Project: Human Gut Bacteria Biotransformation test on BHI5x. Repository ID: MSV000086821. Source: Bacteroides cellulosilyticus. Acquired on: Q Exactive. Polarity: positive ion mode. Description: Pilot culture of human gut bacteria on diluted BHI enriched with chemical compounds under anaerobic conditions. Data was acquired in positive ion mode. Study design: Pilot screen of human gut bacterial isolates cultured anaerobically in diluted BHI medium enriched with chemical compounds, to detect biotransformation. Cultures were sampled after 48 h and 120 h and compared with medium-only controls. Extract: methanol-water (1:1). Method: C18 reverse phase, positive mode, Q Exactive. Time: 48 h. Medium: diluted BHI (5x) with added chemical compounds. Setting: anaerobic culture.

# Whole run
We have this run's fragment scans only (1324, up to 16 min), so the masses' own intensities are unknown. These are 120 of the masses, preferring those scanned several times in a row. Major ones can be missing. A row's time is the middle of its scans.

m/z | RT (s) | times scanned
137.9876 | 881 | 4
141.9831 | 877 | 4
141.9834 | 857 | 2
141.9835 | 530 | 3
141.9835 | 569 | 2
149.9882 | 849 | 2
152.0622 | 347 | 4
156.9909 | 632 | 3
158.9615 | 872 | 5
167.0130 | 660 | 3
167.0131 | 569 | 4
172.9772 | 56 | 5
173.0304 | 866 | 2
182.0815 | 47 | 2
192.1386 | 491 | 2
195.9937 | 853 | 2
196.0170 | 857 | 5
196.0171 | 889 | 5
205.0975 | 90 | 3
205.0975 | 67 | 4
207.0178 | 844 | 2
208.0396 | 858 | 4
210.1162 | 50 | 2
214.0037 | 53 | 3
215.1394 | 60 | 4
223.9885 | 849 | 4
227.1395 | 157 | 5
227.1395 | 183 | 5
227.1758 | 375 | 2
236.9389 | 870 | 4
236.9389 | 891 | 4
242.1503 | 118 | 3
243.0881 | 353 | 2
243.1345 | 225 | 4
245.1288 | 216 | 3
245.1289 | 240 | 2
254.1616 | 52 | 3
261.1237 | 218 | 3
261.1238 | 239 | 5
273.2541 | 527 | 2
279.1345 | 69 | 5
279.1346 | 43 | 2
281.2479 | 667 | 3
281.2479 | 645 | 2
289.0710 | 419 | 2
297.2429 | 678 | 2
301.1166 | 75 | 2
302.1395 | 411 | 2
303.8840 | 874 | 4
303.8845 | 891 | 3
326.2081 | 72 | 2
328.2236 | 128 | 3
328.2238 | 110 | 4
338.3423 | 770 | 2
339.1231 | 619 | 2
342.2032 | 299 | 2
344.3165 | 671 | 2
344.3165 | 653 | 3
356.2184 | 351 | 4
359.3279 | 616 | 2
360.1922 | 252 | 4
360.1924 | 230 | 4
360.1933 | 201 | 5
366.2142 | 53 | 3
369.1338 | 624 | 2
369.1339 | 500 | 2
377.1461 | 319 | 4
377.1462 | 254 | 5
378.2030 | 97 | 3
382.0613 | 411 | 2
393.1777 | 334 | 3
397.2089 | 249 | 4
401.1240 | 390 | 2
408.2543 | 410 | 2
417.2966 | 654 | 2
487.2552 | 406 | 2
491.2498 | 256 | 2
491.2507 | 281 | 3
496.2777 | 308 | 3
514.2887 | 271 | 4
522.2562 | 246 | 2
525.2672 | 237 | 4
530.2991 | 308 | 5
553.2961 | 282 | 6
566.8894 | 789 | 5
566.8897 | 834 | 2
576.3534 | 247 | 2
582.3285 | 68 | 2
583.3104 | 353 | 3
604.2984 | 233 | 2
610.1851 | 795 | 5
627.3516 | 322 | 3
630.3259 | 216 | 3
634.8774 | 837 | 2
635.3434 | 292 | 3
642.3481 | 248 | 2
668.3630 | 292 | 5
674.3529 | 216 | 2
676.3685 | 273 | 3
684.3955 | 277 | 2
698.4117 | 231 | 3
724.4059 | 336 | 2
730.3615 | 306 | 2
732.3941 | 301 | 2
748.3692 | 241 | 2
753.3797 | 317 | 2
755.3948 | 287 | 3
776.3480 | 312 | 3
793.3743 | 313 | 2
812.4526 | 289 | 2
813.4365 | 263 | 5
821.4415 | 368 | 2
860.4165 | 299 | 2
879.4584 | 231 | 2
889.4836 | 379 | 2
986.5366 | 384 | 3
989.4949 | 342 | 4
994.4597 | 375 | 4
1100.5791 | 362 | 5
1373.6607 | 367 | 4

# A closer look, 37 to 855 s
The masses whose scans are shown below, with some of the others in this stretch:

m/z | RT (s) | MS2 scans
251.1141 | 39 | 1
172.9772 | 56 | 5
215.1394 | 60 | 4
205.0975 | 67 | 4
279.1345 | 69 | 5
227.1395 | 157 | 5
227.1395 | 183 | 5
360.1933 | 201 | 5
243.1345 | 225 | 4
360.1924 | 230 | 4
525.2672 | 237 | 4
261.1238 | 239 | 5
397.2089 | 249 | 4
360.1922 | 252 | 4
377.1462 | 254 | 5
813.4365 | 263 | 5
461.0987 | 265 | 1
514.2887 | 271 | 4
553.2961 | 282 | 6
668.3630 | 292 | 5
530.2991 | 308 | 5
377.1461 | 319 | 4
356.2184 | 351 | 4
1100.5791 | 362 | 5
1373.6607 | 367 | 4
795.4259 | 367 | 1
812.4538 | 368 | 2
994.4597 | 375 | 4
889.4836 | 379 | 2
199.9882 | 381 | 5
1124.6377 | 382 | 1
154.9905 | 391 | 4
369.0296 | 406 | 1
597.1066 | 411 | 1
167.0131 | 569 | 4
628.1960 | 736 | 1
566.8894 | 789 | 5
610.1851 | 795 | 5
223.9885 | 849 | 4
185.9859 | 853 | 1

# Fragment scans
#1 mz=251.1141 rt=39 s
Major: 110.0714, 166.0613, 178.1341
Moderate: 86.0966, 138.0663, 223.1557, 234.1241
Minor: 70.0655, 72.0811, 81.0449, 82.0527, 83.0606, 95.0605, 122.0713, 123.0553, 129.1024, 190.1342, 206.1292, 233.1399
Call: C11H15N4O3+; most likely C11H14N4O3 as [M+H]+. No structure assigned. Likely class: Carboxylic acids and derivatives.
Assigned peaks: 86.0966 C5H12N+; 110.0714 C5H8N3+; 138.0663 C6H8N3O+; 166.0613 C7H8N3O2+ loss of C4H7NO

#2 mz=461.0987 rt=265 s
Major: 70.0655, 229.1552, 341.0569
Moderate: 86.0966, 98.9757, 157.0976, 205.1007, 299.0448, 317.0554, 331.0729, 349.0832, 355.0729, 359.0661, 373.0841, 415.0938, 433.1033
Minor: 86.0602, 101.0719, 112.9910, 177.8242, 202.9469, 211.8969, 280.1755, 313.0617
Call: Precursor loses CO to 433.1033, CH2O2 to 415.0938. Tentative formulas, best first: C19H22N2NaO8S+, score 0.13. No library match.

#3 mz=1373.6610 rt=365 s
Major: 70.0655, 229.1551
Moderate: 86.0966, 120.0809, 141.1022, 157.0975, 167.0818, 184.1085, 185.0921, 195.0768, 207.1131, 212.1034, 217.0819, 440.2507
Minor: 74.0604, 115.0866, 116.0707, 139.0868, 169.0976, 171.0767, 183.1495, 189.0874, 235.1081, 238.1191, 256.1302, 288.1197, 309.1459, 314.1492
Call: Formula: undetermined. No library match.

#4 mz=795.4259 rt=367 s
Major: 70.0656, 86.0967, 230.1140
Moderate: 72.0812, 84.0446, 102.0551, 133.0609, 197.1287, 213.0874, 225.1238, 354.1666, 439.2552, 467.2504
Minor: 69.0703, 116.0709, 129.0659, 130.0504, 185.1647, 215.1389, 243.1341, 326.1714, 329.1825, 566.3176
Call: C36H59N8O12+; most likely C36H58N8O12 as [M+H]+. No structure assigned.
Assigned peaks: 69.0703 C5H9+; 70.0656 C4H8N+; 72.0812 C4H10N+; 84.0446 C4H6NO+; 86.0967 C5H12N+; 102.0551 C4H8NO2+; 133.0609 C4H9N2O3+; 197.1287 C10H17N2O2+; 213.0874 C9H13N2O4+; 225.1238 C11H17N2O3+; 230.1140 C9H16N3O4+; 329.1825 C14H25N4O5+; 354.1666 C16H24N3O6+

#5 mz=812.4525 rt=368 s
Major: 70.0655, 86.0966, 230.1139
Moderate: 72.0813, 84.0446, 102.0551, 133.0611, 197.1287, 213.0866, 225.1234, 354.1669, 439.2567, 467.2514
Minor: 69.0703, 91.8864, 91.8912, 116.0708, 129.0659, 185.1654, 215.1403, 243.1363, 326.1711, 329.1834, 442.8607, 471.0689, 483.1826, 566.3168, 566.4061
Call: Appears at about the same time as scan 4, and the two masses fit one molecule, C36H58N8O12, as [M+H]+ there and [M+NH4]+ here. So this ion is probably C36H62N9O12+.
Assigned peaks: 70.0655 C4H8N+; 72.0813 C4H10N+; 84.0446 C4H6NO+; 86.0966 C5H12N+; 102.0551 C4H8NO2+; 133.0611 C4H9N2O3+; 197.1287 C10H17N2O2+; 213.0866 C9H13N2O4+; 225.1234 C11H17N2O3+; 230.1139 C9H16N3O4+; 467.2514 C22H35N4O7+

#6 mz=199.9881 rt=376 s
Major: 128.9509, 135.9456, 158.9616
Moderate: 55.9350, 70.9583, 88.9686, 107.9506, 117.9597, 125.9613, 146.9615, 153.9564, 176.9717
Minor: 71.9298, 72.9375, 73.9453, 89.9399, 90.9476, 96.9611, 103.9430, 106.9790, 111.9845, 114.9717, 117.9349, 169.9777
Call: Likely inorganic or metal-containing ion.

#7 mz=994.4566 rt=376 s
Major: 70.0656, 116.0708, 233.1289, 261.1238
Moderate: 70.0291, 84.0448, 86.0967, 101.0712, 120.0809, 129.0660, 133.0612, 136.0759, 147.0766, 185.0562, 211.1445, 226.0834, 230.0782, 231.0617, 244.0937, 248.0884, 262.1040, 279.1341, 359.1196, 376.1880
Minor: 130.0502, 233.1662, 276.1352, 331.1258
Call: Formula: undetermined. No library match.

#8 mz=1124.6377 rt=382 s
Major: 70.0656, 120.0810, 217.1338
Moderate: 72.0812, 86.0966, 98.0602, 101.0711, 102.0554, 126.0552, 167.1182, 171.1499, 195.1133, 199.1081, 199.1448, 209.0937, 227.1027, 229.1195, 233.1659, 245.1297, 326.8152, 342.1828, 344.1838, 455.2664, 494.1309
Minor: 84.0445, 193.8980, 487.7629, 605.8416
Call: Formula: undetermined. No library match.

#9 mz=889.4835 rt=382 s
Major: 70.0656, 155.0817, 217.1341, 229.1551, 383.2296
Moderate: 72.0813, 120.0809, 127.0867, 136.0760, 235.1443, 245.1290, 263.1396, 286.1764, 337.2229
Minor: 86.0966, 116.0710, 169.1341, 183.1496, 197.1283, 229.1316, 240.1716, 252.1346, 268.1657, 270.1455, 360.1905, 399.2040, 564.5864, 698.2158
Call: [M+H]+ of C46H64N8O10; a weak lead is CCC(C)C(NC(=O)C1CCCN1C(=O)CNC(=O)C1CCCN1C(=O)C(Cc1ccccc1)NC(=O)C1CCCN1C(=O)C(Cc1ccc(O)cc1)NC(=O)C(N)C(C)C)C(=O)O or something close to it. Likely class: Carboxylic acids and derivatives.
Structure candidates for C46H64N8O10 [M+H]+, most likely first: CCC(C)C(NC(=O)C1CCCN1C(=O)CNC(=O)C1CCCN1C(=O)C(Cc1ccccc1)NC(=O)C1CCCN1C(=O)C(Cc1ccc(O)cc1)NC(=O)C(N)C(C)C)C(=O)O: 0.23; CCC(C)C(NC(=O)C1CCCN1C(=O)CNC(=O)C1CCCN1C(=O)C(Cc1ccccc1)NC(=O)C1CCCN1C(=O)C(NC(=O)C(N)Cc1ccc(O)cc1)C(C)C)C(=O)O (in silico): 0.03; none of these: 0.74
Assigned peaks: 70.0656 C4H8N+; 72.0813 C4H10N+; 120.0809 C8H10N+; 127.0867 C6H11N2O+; 136.0760 C8H10NO+; 155.0817 C7H11N2O2+; 183.1496 C10H19N2O+; 217.1341 C13H17N2O+; 229.1551 C11H21N2O3+; 235.1443 C13H19N2O2+; 245.1290 C14H17N2O2+; 263.1396 C14H19N2O3+; 270.1455 C12H20N3O4+; 286.1764 C13H24N3O4+; 337.2229 C16H33O7+; 383.2296 C18H31N4O5+

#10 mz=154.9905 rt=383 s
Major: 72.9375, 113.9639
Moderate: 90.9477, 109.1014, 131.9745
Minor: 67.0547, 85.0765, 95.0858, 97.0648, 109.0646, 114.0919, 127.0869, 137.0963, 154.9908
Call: Likely inorganic or metal-containing ion.

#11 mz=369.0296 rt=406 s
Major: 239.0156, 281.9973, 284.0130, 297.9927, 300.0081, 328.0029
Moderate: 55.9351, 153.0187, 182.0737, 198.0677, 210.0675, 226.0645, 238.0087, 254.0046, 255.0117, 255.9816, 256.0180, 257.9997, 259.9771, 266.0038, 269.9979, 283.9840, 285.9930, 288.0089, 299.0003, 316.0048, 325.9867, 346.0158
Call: Tentative formulas, best first: C10H10N4NaO10+, score 0.23. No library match.

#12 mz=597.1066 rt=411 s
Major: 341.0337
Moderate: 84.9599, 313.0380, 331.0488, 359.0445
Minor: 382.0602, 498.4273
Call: Tentative formulas, best first: C23H26NaO17+, score 0.39. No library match.

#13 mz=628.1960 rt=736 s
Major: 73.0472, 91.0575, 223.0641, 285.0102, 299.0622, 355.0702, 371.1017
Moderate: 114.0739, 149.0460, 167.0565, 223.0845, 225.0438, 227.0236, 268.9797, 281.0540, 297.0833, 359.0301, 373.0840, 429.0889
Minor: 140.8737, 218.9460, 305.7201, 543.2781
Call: Formula: undetermined. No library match.

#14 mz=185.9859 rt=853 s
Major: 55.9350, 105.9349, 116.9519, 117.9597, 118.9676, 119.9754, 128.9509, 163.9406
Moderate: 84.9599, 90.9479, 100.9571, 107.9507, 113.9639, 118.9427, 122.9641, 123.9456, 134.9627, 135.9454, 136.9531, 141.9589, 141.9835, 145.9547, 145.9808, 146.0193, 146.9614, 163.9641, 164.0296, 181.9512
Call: Likely inorganic or metal-containing ion.

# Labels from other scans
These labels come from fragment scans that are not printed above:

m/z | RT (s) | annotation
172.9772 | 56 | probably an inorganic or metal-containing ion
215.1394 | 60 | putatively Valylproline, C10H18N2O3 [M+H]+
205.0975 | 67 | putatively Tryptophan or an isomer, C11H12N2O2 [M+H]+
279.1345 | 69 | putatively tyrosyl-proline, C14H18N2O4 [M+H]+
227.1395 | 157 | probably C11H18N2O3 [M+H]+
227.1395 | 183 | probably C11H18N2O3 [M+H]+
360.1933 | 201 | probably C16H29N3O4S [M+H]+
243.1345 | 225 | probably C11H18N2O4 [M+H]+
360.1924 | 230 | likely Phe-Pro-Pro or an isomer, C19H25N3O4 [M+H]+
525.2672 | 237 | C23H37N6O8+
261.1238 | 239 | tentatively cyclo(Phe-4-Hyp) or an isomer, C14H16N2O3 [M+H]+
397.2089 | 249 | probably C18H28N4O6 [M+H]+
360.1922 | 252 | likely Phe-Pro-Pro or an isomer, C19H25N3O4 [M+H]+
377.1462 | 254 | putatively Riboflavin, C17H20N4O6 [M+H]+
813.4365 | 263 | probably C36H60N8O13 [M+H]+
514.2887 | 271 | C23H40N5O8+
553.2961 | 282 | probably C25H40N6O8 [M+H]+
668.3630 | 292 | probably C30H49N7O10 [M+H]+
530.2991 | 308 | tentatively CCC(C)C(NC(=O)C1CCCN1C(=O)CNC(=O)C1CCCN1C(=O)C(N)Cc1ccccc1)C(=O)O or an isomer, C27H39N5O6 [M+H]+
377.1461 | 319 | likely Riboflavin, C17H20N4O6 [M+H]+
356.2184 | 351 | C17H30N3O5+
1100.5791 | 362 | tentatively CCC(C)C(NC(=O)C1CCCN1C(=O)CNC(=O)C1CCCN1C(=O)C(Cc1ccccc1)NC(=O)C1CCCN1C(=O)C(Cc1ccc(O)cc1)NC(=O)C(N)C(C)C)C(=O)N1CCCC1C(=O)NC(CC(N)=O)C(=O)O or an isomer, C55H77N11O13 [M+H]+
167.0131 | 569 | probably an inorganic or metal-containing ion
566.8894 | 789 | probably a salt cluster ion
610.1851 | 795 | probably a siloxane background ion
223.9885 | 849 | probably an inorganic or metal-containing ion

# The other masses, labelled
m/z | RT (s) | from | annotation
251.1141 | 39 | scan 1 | probably C11H14N4O3 [M+H]+
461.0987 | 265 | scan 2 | not assigned
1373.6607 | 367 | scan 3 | not assigned
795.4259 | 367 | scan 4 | probably C36H58N8O12 [M+H]+
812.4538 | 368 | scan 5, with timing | probably [M+NH4]+ of the molecule that gives 795.4259 (C36H58N8O12)
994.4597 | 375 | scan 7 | not assigned
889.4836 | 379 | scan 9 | tentatively CCC(C)C(NC(=O)C1CCCN1C(=O)CNC(=O)C1CCCN1C(=O)C(Cc1ccccc1)NC(=O)C1CCCN1C(=O)C(Cc1ccc(O)cc1)NC(=O)C(N)C(C)C)C(=O)O or an isomer, C46H64N8O10 [M+H]+
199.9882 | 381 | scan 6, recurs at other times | probably an inorganic or metal-containing ion (perhaps background, or a peak's tail)
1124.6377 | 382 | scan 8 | not assigned
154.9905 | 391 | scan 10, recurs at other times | probably an inorganic or metal-containing ion (perhaps background, or a peak's tail)
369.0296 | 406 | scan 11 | not assigned
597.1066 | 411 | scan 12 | not assigned
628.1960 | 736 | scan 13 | not assigned
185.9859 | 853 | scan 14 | probably an inorganic or metal-containing ion

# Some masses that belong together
- At 367 s, 2 masses probably come from one molecule, C36H58N8O12: 795.4259 [M+H]+ and 812.4538 [M+NH4]+.